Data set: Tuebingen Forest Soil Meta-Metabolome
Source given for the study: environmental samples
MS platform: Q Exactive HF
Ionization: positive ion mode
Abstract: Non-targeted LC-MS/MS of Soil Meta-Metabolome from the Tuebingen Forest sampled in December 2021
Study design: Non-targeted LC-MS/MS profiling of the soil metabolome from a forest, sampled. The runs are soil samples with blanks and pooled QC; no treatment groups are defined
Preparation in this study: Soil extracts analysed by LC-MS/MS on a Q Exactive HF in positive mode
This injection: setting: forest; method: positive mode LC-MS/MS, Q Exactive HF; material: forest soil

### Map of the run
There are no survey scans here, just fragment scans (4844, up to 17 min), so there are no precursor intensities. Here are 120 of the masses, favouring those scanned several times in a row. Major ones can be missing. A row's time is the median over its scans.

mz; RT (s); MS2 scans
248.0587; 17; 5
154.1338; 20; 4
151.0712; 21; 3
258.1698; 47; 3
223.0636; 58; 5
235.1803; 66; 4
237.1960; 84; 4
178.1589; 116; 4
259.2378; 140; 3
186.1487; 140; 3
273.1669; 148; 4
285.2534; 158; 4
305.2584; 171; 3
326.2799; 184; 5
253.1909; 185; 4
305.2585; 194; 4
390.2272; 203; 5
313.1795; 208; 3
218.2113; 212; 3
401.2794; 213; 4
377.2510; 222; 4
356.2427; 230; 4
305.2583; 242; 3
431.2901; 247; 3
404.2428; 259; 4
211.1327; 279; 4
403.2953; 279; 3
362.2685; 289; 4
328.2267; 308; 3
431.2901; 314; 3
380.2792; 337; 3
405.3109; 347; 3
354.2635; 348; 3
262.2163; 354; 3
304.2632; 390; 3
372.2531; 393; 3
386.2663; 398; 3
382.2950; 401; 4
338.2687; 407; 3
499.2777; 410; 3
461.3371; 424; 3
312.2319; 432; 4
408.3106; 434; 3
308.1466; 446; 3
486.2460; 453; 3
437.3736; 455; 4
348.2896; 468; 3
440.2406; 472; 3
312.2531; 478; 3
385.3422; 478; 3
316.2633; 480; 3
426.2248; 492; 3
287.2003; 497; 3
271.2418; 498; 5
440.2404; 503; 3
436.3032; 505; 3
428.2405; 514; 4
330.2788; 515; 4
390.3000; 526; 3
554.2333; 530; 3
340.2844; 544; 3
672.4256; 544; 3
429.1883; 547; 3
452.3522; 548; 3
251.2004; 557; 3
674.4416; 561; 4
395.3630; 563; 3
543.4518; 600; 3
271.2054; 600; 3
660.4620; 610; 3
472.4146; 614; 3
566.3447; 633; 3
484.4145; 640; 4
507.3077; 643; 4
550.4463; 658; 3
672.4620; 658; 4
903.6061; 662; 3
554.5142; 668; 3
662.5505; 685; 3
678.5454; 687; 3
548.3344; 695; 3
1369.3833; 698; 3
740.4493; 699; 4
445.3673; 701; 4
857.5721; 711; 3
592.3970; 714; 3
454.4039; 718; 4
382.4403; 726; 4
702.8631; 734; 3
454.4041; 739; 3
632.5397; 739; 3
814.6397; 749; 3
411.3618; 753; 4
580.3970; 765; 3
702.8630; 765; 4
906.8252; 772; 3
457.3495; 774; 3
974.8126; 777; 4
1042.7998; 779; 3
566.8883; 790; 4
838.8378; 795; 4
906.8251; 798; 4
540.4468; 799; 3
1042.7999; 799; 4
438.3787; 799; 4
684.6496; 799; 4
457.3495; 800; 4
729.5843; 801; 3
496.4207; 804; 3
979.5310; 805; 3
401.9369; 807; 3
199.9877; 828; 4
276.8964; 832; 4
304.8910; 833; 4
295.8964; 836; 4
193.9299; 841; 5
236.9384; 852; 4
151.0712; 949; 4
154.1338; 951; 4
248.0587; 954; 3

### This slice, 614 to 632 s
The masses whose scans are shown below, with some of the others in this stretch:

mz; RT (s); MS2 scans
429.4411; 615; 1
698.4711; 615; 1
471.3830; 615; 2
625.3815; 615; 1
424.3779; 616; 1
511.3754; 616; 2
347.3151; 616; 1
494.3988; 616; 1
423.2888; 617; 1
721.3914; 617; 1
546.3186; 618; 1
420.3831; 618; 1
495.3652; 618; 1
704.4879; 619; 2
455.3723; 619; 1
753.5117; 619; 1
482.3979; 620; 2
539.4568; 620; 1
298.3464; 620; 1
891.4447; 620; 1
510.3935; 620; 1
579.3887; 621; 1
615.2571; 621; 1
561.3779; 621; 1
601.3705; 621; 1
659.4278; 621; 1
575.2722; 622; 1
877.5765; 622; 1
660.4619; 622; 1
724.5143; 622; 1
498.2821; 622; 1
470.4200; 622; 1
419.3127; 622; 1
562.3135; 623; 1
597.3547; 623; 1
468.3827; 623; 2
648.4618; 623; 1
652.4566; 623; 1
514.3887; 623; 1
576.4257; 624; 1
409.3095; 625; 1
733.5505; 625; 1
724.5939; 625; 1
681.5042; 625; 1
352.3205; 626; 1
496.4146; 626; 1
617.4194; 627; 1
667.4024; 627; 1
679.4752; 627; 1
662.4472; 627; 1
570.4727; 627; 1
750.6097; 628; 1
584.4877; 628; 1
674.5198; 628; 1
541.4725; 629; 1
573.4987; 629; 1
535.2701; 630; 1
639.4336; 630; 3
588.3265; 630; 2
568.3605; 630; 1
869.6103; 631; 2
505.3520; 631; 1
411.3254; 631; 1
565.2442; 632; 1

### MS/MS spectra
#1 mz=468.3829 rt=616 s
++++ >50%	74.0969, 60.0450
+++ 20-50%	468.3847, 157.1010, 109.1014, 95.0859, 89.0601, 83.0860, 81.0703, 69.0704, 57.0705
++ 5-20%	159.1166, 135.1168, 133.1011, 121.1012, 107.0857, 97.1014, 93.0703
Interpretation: Best ion formula, uncertain: C31H50NO2+. This ion alone may not settle the call. Estimated probability 0.65.
Peaks:
  57.0705 = C4H9+
  60.0450 = C2H6NO+
  69.0704 = C5H9+
  74.0969 = C4H12N+
  81.0703 = C6H9+
  83.0860 = C6H11+
  93.0703 = C7H9+
  95.0859 = C7H11+
  97.1014 = C7H13+
  107.0857 = C8H11+
  109.1014 = C8H13+
  157.1010 = C12H13+
  468.3847 = C31H50NO2+ precursor

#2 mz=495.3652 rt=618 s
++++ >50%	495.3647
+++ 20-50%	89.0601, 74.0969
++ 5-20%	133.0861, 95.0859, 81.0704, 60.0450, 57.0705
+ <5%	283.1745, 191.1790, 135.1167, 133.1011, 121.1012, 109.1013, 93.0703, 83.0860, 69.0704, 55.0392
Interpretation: Low-mass fragments fit 109.1013 C8H13+, 95.0859 C7H11+, 93.0703 C7H9+, 89.0601 C4H9O2+, 83.0860 C6H11+, 81.0704 C6H9+, 69.0704 C5H9+. Commonly read as 89.0601 (polyethylene glycol unit), though other structures fit.

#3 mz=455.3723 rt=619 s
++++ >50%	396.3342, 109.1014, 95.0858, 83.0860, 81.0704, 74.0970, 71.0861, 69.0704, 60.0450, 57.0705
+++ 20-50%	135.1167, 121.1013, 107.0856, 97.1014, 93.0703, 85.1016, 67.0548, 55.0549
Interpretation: Low-mass fragments fit 109.1014 C8H13+, 107.0856 C8H11+, 97.1014 C7H13+, 95.0858 C7H11+, 93.0703 C7H9+, 85.1016 C6H13+, 83.0860 C6H11+, 81.0704 C6H9+.

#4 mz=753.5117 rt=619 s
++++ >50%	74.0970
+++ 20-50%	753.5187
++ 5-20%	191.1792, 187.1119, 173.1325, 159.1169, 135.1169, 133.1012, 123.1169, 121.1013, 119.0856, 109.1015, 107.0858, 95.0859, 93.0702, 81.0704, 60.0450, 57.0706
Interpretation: Low-mass fragments fit 119.0856 C9H11+, 109.1015 C8H13+, 107.0858 C8H11+, 95.0859 C7H11+, 93.0702 C7H9+, 81.0704 C6H9+.

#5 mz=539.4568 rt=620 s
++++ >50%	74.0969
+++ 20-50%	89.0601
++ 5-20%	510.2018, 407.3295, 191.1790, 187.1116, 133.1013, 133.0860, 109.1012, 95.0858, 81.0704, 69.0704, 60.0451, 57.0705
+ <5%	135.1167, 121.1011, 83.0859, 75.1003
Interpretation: Low-mass fragments fit 109.1012 C8H13+, 95.0858 C7H11+, 89.0601 C4H9O2+, 69.0704 C5H9+. Commonly read as 89.0601 (polyethylene glycol unit), though other structures fit.

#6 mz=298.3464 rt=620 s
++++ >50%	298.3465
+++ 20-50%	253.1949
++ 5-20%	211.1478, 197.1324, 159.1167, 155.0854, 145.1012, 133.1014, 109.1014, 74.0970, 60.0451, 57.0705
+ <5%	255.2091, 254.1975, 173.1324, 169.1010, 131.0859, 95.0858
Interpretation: The ion is C20H44N+.

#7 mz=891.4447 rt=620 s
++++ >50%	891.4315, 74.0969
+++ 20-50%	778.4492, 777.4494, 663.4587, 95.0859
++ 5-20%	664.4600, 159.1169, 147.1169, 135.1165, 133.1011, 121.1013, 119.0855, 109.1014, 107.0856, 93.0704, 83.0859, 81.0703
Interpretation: Low-mass fragments fit 119.0855 C9H11+, 109.1014 C8H13+, 107.0856 C8H11+, 95.0859 C7H11+, 83.0859 C6H11+, 81.0703 C6H9+, 74.0969 C4H12N+.

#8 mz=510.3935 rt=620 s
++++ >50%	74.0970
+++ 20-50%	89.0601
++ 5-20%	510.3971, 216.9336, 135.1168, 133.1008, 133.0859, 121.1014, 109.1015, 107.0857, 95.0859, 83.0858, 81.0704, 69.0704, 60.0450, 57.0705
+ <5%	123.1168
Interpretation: Best ion formula, uncertain: C33H52NO3+. Estimated probability 0.79.
Peaks:
  57.0705 = C4H9+
  69.0704 = C5H9+
  81.0704 = C6H9+
  83.0858 = C6H11+
  95.0859 = C7H11+
  107.0857 = C8H11+
  109.1015 = C8H13+
  510.3971 = C33H52NO3+ precursor

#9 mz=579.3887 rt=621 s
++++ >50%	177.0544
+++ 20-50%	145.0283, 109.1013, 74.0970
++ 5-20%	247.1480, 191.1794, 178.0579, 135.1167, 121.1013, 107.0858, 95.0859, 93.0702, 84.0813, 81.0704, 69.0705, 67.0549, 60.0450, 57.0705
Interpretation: Best ion formula, uncertain: C33H55O8+. This ion alone may not settle the call. Estimated probability 0.74.
Peaks:
  57.0705 = C4H9+
  67.0549 = C5H7+
  69.0705 = C5H9+
  81.0704 = C6H9+
  93.0702 = C7H9+
  95.0859 = C7H11+
  107.0858 = C8H11+
  109.1013 = C8H13+
  145.0283 = C9H5O2+
  177.0544 = C10H9O3+
  191.1794 = C14H23+
  247.1480 = C19H19+

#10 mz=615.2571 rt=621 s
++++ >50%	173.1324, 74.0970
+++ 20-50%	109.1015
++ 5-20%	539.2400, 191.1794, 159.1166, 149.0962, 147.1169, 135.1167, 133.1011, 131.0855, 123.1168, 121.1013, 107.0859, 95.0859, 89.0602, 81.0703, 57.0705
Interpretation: Low-mass fragments fit 149.0962 C10H13O+, 109.1015 C8H13+, 107.0859 C8H11+, 95.0859 C7H11+, 89.0602 C4H9O2+, 81.0703 C6H9+.

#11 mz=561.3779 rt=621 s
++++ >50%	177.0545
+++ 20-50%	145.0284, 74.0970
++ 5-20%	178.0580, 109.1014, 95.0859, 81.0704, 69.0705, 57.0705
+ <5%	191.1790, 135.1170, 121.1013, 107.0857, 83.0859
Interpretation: Best ion formula, uncertain: C33H53O7+. Estimated probability 0.78.
Peaks:
  57.0705 = C4H9+
  69.0705 = C5H9+
  81.0704 = C6H9+
  83.0859 = C6H11+
  95.0859 = C7H11+
  107.0857 = C8H11+
  109.1014 = C8H13+
  145.0284 = C9H5O2+
  177.0545 = C10H9O3+
  191.1790 = C14H23+
Structure candidates for C33H52O7 [M+H]+, most likely first:
  0.13 Vitamin D3 glucosiduronate, C=C1CCC(OC2OC(C(=O)O)C(O)C(O)C2O)CC1=CC=C1CCCC2(C)C1CCC2C(C)CCCC(C)C
  0.87 not listed

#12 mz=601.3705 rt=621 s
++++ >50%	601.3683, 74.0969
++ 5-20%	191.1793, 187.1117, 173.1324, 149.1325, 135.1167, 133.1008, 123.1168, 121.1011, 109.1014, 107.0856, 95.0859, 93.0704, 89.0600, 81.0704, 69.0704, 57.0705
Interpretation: Low-mass fragments fit 149.1325 C11H17+, 109.1014 C8H13+, 107.0856 C8H11+, 95.0859 C7H11+, 93.0704 C7H9+, 89.0600 C4H9O2+, 81.0704 C6H9+.

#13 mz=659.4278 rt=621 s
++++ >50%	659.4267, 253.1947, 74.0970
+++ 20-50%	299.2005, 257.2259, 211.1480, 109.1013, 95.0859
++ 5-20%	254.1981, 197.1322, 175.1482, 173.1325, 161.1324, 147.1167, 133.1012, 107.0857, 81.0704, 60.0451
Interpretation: Best ion formula, uncertain: C40H60NaO6+. This ion alone may not settle the call. Estimated probability 0.74.
Peaks:
  81.0704 = C6H9+
  95.0859 = C7H11+
  107.0857 = C8H11+
  109.1013 = C8H13+
  161.1324 = C12H17+
  175.1482 = C13H19+
  197.1322 = C15H17+
  211.1480 = C16H19+
  253.1947 = C19H25+
  257.2259 = C19H29+
  299.2005 = C20H27O2+
  659.4267 = C40H60NaO6+ precursor

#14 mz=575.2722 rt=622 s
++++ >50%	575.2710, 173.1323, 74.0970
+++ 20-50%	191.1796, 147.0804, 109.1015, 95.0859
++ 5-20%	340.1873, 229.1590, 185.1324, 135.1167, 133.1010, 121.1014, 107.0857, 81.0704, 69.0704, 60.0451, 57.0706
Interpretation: Low-mass fragments fit 109.1015 C8H13+, 107.0857 C8H11+, 95.0859 C7H11+.

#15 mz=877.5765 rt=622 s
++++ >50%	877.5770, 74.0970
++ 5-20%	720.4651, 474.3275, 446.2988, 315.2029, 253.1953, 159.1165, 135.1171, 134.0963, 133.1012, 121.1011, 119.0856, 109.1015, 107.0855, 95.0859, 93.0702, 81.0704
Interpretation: Low-mass fragments fit 134.0963 C9H12N+, 119.0856 C9H11+, 109.1015 C8H13+, 107.0855 C8H11+, 95.0859 C7H11+, 93.0702 C7H9+, 81.0704 C6H9+.

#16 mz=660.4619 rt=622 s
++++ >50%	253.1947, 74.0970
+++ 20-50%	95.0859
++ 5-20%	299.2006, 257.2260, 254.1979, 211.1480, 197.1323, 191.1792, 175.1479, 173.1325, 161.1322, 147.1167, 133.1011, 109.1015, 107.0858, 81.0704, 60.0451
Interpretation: Low-mass fragments fit 161.1322 C12H17+, 109.1015 C8H13+, 107.0858 C8H11+, 95.0859 C7H11+, 81.0704 C6H9+.

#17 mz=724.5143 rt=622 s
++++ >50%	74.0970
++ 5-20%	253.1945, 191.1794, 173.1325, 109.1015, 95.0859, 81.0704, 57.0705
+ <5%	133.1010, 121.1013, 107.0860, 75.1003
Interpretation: Low-mass fragments fit 109.1015 C8H13+, 95.0859 C7H11+, 81.0704 C6H9+.

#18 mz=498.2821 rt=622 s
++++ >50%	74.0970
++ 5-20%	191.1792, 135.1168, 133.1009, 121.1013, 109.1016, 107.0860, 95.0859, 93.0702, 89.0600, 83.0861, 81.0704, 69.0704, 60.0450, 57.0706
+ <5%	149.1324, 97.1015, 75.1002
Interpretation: Low-mass fragments fit 109.1016 C8H13+, 107.0860 C8H11+, 95.0859 C7H11+, 93.0702 C7H9+, 89.0600 C4H9O2+, 81.0704 C6H9+, 69.0704 C5H9+.

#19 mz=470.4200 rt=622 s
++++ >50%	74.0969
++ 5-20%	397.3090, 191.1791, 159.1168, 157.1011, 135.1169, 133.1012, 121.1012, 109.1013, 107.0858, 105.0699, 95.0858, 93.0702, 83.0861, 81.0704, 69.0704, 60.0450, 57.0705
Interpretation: Tentatively the lipid CAR 21:0 (C28H55NO4, [M+H]+). This spectrum alone may not be enough to confirm it. Estimated probability 0.51.
Peaks:
  57.0705 = C4H9+
  60.0450 = C2H6NO+
  69.0704 = C5H9+
  74.0969 = C4H12N+
  81.0704 = C6H9+
  83.0861 = C6H11+
  93.0702 = C7H9+
  95.0858 = C7H11+
  105.0699 = C8H9+
  107.0858 = C8H11+
  109.1013 = C8H13+
  157.1011 = C12H13+
  191.1791 = C14H23+

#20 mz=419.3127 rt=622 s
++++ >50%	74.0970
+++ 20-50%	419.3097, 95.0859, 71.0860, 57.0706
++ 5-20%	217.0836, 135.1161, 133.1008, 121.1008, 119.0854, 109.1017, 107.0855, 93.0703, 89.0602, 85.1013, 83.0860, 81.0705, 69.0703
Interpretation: Low-mass fragments fit 119.0854 C9H11+, 109.1017 C8H13+, 107.0855 C8H11+, 95.0859 C7H11+, 93.0703 C7H9+, 89.0602 C4H9O2+, 85.1013 C6H13+, 83.0860 C6H11+, 71.0860 C5H11+, 69.0703 C5H9+. Commonly read as 89.0602 (polyethylene glycol unit), though other structures fit.

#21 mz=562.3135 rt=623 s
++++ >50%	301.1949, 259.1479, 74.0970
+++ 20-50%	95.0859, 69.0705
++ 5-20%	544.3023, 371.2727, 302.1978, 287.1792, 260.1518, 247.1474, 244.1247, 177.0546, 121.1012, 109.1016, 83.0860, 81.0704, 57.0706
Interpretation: Low-mass fragments fit 109.1016 C8H13+, 95.0859 C7H11+, 83.0860 C6H11+.

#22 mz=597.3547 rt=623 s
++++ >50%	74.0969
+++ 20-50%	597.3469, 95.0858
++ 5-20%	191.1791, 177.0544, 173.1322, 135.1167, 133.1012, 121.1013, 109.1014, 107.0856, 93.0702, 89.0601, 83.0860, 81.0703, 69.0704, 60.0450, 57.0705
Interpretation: Best ion formula, uncertain: C34H54KO6+. This ion alone may not settle the call. Estimated probability 0.68.
Peaks:
  57.0705 = C4H9+
  69.0704 = C5H9+
  81.0703 = C6H9+
  83.0860 = C6H11+
  93.0702 = C7H9+
  95.0858 = C7H11+
  107.0856 = C8H11+
  109.1014 = C8H13+
  177.0544 = C10H9O3+
  191.1791 = C14H23+

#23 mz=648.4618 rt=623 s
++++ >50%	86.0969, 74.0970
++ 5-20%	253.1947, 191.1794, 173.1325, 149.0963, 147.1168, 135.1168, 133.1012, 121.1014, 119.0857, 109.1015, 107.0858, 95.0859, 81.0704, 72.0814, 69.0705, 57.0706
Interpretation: Best ion formula, uncertain: C41H62NO5+. Estimated probability 0.82.
Peaks:
  57.0706 = C4H9+
  69.0705 = C5H9+
  81.0704 = C6H9+
  95.0859 = C7H11+
  107.0858 = C8H11+
  109.1015 = C8H13+
  119.0857 = C9H11+
  149.0963 = C10H13O+
  191.1794 = C14H23+
  253.1947 = C19H25+

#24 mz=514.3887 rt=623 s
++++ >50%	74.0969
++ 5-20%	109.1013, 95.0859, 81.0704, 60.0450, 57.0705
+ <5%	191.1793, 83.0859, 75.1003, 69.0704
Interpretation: The ion is C32H52NO4+. Estimated probability 0.94.
Peaks:
  57.0705 = C4H9+
  69.0704 = C5H9+
  81.0704 = C6H9+
  83.0859 = C6H11+
  95.0859 = C7H11+
  109.1013 = C8H13+
  191.1793 = C14H23+

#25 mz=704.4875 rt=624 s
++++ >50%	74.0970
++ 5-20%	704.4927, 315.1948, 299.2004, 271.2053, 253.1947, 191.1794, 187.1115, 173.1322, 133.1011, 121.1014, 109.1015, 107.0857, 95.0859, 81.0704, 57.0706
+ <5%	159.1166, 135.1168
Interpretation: Low-mass fragments fit 109.1015 C8H13+, 107.0857 C8H11+, 95.0859 C7H11+.

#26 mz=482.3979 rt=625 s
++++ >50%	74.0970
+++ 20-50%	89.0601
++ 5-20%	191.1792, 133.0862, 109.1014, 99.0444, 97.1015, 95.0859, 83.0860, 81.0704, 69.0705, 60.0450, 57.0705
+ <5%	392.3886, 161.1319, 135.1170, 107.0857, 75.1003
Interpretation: Best ion formula, uncertain: C32H52NO2+. A better scan would help confirm this. Estimated probability 0.88.
Peaks:
  57.0705 = C4H9+
  60.0450 = C2H6NO+
  69.0705 = C5H9+
  74.0970 = C4H12N+
  81.0704 = C6H9+
  83.0860 = C6H11+
  95.0859 = C7H11+
  97.1015 = C7H13+
  99.0444 = C5H7O2+
  107.0857 = C8H11+
  109.1014 = C8H13+
  161.1319 = C12H17+
  191.1792 = C14H23+

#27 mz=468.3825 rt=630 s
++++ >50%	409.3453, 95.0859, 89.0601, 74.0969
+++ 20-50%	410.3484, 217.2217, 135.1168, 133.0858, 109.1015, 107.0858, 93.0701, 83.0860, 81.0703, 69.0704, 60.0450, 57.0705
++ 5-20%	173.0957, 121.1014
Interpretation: Best ion formula, uncertain: C31H50NO2+. This ion alone may not settle the call. Estimated probability 0.63.
Peaks:
  57.0705 = C4H9+
  60.0450 = C2H6NO+
  69.0704 = C5H9+
  74.0969 = C4H12N+
  81.0703 = C6H9+
  83.0860 = C6H11+
  93.0701 = C7H9+
  95.0859 = C7H11+
  107.0858 = C8H11+
  109.1015 = C8H13+
  173.0957 = C12H13O+

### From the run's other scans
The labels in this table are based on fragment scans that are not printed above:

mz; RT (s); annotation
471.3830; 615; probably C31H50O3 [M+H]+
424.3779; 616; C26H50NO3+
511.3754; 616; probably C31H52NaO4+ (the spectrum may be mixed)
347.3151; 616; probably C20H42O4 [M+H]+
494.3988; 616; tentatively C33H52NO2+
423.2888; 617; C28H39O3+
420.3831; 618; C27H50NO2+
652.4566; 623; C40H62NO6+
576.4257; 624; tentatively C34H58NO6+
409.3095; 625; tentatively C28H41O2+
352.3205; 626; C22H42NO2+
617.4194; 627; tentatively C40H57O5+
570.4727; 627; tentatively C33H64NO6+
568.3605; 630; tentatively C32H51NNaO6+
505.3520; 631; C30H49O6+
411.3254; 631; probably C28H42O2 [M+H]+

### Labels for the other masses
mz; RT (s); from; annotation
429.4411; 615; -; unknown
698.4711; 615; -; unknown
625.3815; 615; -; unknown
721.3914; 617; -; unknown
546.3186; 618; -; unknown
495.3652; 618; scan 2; unknown
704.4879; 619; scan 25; unknown
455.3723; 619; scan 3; unknown
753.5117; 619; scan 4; unknown
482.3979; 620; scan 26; tentatively C32H52NO2+
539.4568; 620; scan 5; unknown
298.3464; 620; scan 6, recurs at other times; probably C20H44N+ (perhaps background, or a peak's tail)
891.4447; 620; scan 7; unknown
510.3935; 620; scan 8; tentatively C33H52NO3+
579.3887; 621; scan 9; tentatively C33H55O8+
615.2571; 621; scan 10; unknown
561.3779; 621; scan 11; tentatively C33H53O7+
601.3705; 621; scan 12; unknown
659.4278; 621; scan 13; tentatively C40H60NaO6+
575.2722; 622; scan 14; unknown
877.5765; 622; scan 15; unknown
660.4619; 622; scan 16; unknown
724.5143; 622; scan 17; unknown
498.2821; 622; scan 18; unknown
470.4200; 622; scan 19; tentatively CAR 21:0, C28H55NO4 [M+H]+
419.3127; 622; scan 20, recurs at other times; unknown (perhaps background, or a peak's tail)
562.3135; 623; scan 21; unknown
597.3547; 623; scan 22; tentatively C34H54KO6+
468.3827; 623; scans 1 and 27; tentatively C31H50NO2+
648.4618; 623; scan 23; tentatively C41H62NO5+
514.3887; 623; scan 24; C32H52NO4+
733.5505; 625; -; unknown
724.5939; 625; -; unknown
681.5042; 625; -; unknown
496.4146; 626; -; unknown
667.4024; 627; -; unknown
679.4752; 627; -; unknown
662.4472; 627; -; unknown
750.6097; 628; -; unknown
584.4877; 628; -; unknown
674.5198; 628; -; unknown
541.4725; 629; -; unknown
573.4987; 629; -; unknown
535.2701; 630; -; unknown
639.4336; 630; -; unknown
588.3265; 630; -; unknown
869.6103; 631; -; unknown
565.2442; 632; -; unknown